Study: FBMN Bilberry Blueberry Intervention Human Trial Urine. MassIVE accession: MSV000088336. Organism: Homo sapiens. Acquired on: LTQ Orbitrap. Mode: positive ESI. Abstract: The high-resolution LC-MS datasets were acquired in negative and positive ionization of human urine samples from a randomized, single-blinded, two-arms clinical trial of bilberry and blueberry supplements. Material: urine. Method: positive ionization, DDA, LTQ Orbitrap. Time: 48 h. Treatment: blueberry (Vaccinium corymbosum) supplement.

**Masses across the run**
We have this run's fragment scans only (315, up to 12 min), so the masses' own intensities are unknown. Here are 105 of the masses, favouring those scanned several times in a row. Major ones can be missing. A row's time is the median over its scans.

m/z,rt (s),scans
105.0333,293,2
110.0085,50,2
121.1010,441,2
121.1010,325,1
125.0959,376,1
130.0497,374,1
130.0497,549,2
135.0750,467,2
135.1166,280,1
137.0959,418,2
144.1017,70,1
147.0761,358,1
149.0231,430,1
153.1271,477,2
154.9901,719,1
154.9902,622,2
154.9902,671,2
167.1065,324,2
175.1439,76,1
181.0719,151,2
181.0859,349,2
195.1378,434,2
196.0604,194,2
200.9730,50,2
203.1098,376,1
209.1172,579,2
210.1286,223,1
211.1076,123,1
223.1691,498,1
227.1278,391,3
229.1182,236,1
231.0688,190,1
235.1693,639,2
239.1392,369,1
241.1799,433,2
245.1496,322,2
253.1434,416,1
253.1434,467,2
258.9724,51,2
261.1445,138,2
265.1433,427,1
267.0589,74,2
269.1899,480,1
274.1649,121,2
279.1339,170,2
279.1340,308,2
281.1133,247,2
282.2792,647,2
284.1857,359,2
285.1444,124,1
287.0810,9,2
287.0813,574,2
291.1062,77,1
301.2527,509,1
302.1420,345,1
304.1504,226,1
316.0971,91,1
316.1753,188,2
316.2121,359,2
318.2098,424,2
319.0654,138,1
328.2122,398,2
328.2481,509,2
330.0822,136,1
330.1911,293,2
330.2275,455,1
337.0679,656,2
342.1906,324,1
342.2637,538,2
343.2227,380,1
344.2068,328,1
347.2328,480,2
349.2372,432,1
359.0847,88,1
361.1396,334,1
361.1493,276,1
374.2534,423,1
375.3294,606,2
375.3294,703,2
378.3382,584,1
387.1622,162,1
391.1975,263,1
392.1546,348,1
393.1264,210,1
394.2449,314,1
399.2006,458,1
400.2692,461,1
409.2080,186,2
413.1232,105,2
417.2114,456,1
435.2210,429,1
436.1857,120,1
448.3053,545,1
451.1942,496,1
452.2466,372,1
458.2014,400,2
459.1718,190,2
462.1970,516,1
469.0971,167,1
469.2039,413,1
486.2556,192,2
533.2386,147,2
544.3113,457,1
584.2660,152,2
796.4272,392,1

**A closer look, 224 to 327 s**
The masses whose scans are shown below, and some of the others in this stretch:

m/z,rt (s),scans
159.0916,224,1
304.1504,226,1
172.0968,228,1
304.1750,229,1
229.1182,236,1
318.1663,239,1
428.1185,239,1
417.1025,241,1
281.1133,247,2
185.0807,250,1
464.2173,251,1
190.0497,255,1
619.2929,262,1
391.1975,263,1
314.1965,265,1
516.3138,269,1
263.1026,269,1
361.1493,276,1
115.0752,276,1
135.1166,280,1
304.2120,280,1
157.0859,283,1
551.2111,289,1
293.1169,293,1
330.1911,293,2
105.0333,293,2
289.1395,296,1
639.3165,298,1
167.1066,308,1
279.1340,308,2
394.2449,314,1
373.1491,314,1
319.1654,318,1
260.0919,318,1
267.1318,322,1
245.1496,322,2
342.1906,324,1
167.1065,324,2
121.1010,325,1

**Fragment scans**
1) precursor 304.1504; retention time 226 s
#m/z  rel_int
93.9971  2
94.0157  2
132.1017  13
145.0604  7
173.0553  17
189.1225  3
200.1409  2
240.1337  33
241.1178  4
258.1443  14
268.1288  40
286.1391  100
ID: Likely formula C12H21N3O6 ([M+H]+, ion C12H22N3O6+). (p = 0.99).
Peak assignments: m/z 132.1017 C6H14NO2+ | m/z 145.0604 C5H9N2O3+ | m/z 173.0553 C6H9N2O4+ | m/z 240.1337 C11H18N3O3+ | m/z 241.1178 C11H17N2O4+ | m/z 258.1443 C11H20N3O4+ | m/z 268.1288 C12H18N3O4+ | m/z 286.1391 C12H20N3O5+

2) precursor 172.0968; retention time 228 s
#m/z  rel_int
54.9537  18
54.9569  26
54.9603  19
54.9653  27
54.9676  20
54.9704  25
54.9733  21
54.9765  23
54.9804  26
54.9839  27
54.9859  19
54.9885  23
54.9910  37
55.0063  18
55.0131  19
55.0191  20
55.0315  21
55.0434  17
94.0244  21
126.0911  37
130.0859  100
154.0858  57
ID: Likely formula C8H13NO3 ([M+H]+, ion C8H14NO3+). Much of the strong signal is not assigned to this ion.

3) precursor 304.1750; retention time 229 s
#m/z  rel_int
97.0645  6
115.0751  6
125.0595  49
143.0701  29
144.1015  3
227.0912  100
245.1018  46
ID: Composition C14H26NO6+; not identified further. (p = 1.00).
Peak assignments: m/z 97.0645 C6H9O+ | m/z 115.0751 C6H11O2+ | m/z 125.0595 C7H9O2+ | m/z 143.0701 C7H11O3+ | m/z 227.0912 C11H15O5+ | m/z 245.1018 C11H17O6+

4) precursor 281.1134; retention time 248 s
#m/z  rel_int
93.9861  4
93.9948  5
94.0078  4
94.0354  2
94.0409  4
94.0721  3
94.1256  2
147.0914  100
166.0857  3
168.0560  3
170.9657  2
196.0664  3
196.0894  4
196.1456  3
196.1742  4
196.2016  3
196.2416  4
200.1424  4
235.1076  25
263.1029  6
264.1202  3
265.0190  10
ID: Likely formula C13H16N2O5 ([M+H]+, ion C13H17N2O5+). (p = 0.81).
Peak assignments: m/z 147.0914 C9H11N2+ | m/z 235.1076 C12H15N2O3+ | m/z 263.1029 C13H15N2O4+

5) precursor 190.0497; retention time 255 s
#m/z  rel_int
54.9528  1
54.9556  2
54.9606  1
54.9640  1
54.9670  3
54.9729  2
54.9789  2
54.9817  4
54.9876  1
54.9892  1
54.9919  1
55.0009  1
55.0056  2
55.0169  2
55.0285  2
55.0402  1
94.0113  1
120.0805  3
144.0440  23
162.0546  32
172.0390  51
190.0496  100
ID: Likely formula C10H7NO3 ([M+H]+, ion C10H8NO3+). (p = 0.92).
Peak assignments: m/z 144.0440 C9H6NO+ | m/z 162.0546 C9H8NO2+ | m/z 172.0390 C10H6NO2+ | m/z 190.0496 C10H8NO3+ precursor

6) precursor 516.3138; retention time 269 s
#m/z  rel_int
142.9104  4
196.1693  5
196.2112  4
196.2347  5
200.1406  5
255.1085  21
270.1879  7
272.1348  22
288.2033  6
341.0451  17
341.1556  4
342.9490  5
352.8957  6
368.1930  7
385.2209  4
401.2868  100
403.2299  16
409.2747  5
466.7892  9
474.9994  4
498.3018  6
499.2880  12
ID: Likely formula C22H41N7O7 ([M+H]+, ion C22H42N7O7+). (p = 0.73).
Peak assignments: m/z 196.1693 C12H22NO+ | m/z 255.1085 C10H15N4O4+ | m/z 270.1879 C7H24N7O4+ | m/z 272.1348 C10H18N5O4+ | m/z 341.1556 C13H21N6O5+ | m/z 368.1930 C16H26N5O5+ | m/z 401.2868 C18H37N6O4+ | m/z 403.2299 C16H31N6O6+ | m/z 409.2747 C16H37N6O6+ | m/z 498.3018 C22H40N7O6+ | m/z 499.2880 C22H39N6O7+

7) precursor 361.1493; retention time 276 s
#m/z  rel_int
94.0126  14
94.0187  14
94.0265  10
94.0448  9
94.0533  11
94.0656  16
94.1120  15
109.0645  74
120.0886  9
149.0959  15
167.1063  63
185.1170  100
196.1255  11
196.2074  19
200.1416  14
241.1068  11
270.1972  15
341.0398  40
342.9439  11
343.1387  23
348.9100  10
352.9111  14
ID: Ion formula probably C16H25O9+. (p = 0.90).
Peak assignments: m/z 109.0645 C7H9O+ | m/z 149.0959 C10H13O+ | m/z 167.1063 C10H15O2+ | m/z 185.1170 C10H17O3+ | m/z 241.1068 C12H17O5+ | m/z 343.1387 C16H23O8+

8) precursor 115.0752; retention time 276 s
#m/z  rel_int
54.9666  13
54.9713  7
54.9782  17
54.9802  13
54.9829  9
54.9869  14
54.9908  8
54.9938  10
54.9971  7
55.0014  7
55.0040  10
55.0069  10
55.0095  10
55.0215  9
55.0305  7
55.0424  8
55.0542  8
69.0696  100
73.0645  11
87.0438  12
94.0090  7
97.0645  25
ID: Composition C6H11O2+; not identified further. (p = 1.00). Likely class: Lactones.
Possible structures for C6H10O2 [M+H]+ (probability): Caprolactone, O=C1CCCCCO1, p=46% | 5-Hexanolide, CC1CCCC(=O)O1, p=10% | Gamma-Caprolactone, CCC1CCC(=O)O1, p=3% | none of these, p=41%
Peak assignments: m/z 55.0542 C4H7+ | m/z 69.0696 C5H9+ | m/z 73.0645 C4H9O+ | m/z 87.0438 C4H7O2+ | m/z 97.0645 C6H9O+

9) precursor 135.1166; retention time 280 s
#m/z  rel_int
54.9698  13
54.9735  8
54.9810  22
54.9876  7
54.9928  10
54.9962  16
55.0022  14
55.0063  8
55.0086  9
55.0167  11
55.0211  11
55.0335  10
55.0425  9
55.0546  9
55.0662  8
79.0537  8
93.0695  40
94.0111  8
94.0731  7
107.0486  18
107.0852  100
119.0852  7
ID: Composition C10H15+; not identified further. (p = 0.99).
Possible structures for C10H16O [M+H-H2O]+ (probability): Carveol, C=C(C)C1CC=C(C)C(O)C1, p=25% | none of these, p=75%
Peak assignments: m/z 55.0546 C4H7+ | m/z 79.0537 C6H7+ | m/z 93.0695 C7H9+ | m/z 107.0852 C8H11+ | m/z 119.0852 C9H11+

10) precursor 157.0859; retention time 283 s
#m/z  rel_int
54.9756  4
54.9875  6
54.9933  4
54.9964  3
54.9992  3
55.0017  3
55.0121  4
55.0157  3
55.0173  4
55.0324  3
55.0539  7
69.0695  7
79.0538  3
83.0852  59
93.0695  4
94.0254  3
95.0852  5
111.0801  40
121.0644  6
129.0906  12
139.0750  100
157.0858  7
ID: Composition C8H13O3+; not identified further. (p = 1.00).
Peak assignments: m/z 55.0539 C4H7+ | m/z 69.0695 C5H9+ | m/z 83.0852 C6H11+ | m/z 93.0695 C7H9+ | m/z 95.0852 C7H11+ | m/z 111.0801 C7H11O+ | m/z 121.0644 C8H9O+ | m/z 129.0906 C7H13O2+ | m/z 139.0750 C8H11O2+ | m/z 157.0858 C8H13O3+ precursor

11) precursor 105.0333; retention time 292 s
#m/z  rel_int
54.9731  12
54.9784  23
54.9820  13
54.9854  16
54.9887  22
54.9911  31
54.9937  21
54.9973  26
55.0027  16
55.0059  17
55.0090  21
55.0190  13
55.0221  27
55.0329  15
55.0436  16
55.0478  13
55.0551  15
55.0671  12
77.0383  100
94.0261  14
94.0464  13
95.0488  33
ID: Composition C7H5O+; not identified further. Much of the strong signal is not assigned to this ion.

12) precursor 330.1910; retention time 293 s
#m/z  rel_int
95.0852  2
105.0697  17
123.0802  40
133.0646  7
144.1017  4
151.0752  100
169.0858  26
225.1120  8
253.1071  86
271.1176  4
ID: Composition C16H28NO6+; not identified further. (p = 1.00). Likely class: Fatty Acyls.
Peak assignments: m/z 105.0697 C8H9+ | m/z 123.0802 C8H11O+ | m/z 133.0646 C9H9O+ | m/z 151.0752 C9H11O2+ | m/z 169.0858 C9H13O3+ | m/z 225.1120 C12H17O4+ | m/z 253.1071 C13H17O5+

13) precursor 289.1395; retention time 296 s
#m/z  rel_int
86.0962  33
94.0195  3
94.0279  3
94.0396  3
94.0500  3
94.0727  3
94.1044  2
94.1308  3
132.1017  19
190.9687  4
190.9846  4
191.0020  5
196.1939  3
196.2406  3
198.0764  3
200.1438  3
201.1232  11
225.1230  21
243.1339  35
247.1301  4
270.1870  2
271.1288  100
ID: Likely formula C12H20N2O6 ([M+H]+, ion C12H21N2O6+). (p = 0.96). Likely class: Carboxylic acids and derivatives.
Peak assignments: m/z 86.0962 C5H12N+ | m/z 132.1017 C6H14NO2+ | m/z 201.1232 C9H17N2O3+ | m/z 225.1230 C11H17N2O3+ | m/z 243.1339 C11H19N2O4+ | m/z 271.1288 C12H19N2O5+

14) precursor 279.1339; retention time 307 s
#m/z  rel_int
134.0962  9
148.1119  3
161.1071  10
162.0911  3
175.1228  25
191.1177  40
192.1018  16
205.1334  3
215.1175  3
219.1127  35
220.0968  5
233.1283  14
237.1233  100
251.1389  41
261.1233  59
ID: Likely formula C14H18N2O4 ([M+H]+, ion C14H19N2O4+). (p = 0.95).
Peak assignments: m/z 134.0962 C9H12N+ | m/z 161.1071 C10H13N2+ | m/z 175.1228 C11H15N2+ | m/z 191.1177 C11H15N2O+ | m/z 192.1018 C11H14NO2+ | m/z 219.1127 C12H15N2O2+ | m/z 220.0968 C12H14NO3+ | m/z 233.1283 C13H17N2O2+ | m/z 237.1233 C12H17N2O3+ | m/z 251.1389 C13H19N2O3+ | m/z 261.1233 C14H17N2O3+

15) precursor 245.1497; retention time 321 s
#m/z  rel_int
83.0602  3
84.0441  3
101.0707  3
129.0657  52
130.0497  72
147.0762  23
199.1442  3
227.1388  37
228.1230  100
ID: Likely formula C11H20N2O4 ([M+H]+, ion C11H21N2O4+). (p = 0.99).
Possible structures for C11H20N2O4 [M+H]+ (probability): isocaproylglutamine, CC(C)CCC(=O)NC(CCC(N)=O)C(=O)O, p=8% | hexanoylglutamine, CCCCCC(=O)NC(CCC(N)=O)C(=O)O, p=7% | none of these, p=85%
Peak assignments: m/z 129.0657 C5H9N2O2+ | m/z 130.0497 C5H8NO3+ | m/z 147.0762 C5H11N2O3+ | m/z 227.1388 C11H19N2O3+ | m/z 228.1230 C11H18NO4+

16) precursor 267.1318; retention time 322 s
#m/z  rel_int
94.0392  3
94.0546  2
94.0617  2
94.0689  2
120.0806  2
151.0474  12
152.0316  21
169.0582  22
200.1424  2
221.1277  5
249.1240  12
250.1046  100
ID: Elutes with scan 15, and together they fit one molecule, C11H20N2O4, as [M+H]+ there and [M+Na]+ here. So this ion is probably C11H20N2NaO4+.
Possible structures for C11H20N2O4 [M+Na]+ (probability): isocaproylglutamine, CC(C)CCC(=O)NC(CCC(N)=O)C(=O)O, p=11% | hexanoylglutamine, CCCCCC(=O)NC(CCC(N)=O)C(=O)O, p=9% | none of these, p=80%
Peak assignments: m/z 151.0474 C5H8N2NaO2+ | m/z 152.0316 C5H7NNaO3+ | m/z 169.0582 C5H10N2NaO3+ | m/z 250.1046 C11H17NNaO4+

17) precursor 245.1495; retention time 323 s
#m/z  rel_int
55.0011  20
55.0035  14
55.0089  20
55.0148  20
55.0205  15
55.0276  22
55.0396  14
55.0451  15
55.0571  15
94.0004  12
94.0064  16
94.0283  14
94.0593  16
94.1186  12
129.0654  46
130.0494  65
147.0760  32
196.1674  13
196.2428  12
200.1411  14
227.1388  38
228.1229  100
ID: Likely formula C11H20N2O4 ([M+H]+, ion C11H21N2O4+). (p = 0.83).
Possible structures for C11H20N2O4 [M+H]+ (probability): hexanoylglutamine, CCCCCC(=O)NC(CCC(N)=O)C(=O)O, p=7% | isocaproylglutamine, CC(C)CCC(=O)NC(CCC(N)=O)C(=O)O, p=4% | NC(CCC(=O)NC1(CO)CCCC1)C(=O)O (in silico), p=3% | none of these, p=86%
Peak assignments: m/z 94.0283 C5H4NO+ | m/z 129.0654 C5H9N2O2+ | m/z 130.0494 C5H8NO3+ | m/z 147.0760 C5H11N2O3+ | m/z 227.1388 C11H19N2O3+ | m/z 228.1229 C11H18NO4+

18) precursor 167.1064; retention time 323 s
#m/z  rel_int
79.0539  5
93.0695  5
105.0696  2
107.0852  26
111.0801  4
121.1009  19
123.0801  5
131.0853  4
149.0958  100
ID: Composition C10H15O2+; not identified further. (p = 1.00).
Peak assignments: m/z 79.0539 C6H7+ | m/z 93.0695 C7H9+ | m/z 107.0852 C8H11+ | m/z 121.1009 C9H13+ | m/z 123.0801 C8H11O+ | m/z 149.0958 C10H13O+

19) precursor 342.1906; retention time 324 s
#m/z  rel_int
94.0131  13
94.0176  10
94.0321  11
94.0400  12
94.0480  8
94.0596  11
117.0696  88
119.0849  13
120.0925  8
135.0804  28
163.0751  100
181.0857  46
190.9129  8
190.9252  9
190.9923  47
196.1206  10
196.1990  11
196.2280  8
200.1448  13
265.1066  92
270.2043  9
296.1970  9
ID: Composition C17H28NO6+; not identified further. (p = 0.96).
Peak assignments: m/z 94.0131 CH4NO4+ | m/z 117.0696 C9H9+ | m/z 119.0849 C9H11+ | m/z 135.0804 C9H11O+ | m/z 163.0751 C10H11O2+ | m/z 181.0857 C10H13O3+ | m/z 265.1066 C14H17O5+

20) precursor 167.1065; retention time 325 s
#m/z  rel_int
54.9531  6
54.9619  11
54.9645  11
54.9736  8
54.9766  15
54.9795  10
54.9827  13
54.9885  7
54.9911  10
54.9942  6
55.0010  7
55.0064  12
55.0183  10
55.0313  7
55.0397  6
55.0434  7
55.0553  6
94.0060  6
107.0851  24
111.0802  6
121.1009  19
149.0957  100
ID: Likely formula C10H14O2 ([M+H]+, ion C10H15O2+). (p = 0.90).
Possible structures for C10H14O2 [M+H]+ (probability): Camphorquinone, CC12CCC(C(=O)C1=O)C2(C)C, p=31% | C=C(C)C1CC(=O)C2(C)OC2C1, p=8% | Perillic acid, C=C(C)C1CC=C(C(=O)O)CC1, p=8% | none of these, p=53%
Peak assignments: m/z 55.0183 C3H3O+ | m/z 107.0851 C8H11+ | m/z 111.0802 C7H11O+ | m/z 121.1009 C9H13+ | m/z 149.0957 C10H13O+

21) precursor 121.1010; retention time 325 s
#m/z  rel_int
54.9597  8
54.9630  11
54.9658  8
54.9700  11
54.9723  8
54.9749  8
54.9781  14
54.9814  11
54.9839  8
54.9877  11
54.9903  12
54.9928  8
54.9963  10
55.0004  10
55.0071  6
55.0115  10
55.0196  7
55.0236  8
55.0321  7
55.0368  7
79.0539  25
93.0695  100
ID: Composition C9H13+; not identified further. (p = 1.00).
Peak assignments: m/z 79.0539 C6H7+ | m/z 93.0695 C7H9+

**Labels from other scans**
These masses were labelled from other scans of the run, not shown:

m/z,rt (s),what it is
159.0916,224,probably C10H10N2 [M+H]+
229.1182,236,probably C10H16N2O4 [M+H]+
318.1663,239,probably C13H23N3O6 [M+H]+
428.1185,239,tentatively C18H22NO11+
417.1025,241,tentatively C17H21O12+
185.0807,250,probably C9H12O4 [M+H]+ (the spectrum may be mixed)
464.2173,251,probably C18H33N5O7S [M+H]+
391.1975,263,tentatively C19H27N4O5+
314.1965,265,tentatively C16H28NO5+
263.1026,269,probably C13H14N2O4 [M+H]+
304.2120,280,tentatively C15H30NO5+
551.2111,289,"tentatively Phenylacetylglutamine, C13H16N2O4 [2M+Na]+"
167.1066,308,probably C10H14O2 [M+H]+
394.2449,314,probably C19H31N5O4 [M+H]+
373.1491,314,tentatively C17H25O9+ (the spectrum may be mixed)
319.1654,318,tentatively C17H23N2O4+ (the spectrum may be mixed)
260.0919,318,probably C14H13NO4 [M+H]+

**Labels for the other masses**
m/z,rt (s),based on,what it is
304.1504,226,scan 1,probably C12H21N3O6 [M+H]+
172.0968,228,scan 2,probably C8H13NO3 [M+H]+ (the spectrum may be mixed)
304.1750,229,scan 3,C14H26NO6+
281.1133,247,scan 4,probably C13H16N2O5 [M+H]+
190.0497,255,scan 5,probably C10H7NO3 [M+H]+
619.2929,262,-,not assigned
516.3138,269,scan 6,probably C22H41N7O7 [M+H]+
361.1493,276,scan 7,tentatively C16H25O9+
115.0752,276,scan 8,C6H11O2+
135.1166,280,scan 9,C10H15+
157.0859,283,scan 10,C8H13O3+
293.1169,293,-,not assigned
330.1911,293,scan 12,C16H28NO6+
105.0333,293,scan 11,probably C7H5O+ (the spectrum may be mixed)
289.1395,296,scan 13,probably C12H20N2O6 [M+H]+
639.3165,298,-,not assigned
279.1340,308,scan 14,probably C14H18N2O4 [M+H]+
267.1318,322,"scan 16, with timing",probably [M+Na]+ of the molecule that gives 245.1496 (C11H20N2O4)
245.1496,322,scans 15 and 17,probably C11H20N2O4 [M+H]+
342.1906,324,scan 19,C17H28NO6+
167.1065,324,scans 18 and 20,probably C10H14O2 [M+H]+
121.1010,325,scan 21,C9H13+

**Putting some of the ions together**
- At 322 s, 2 masses probably come from one molecule, C11H20N2O4: 245.1496 [M+H]+ and 267.1318 [M+Na]+.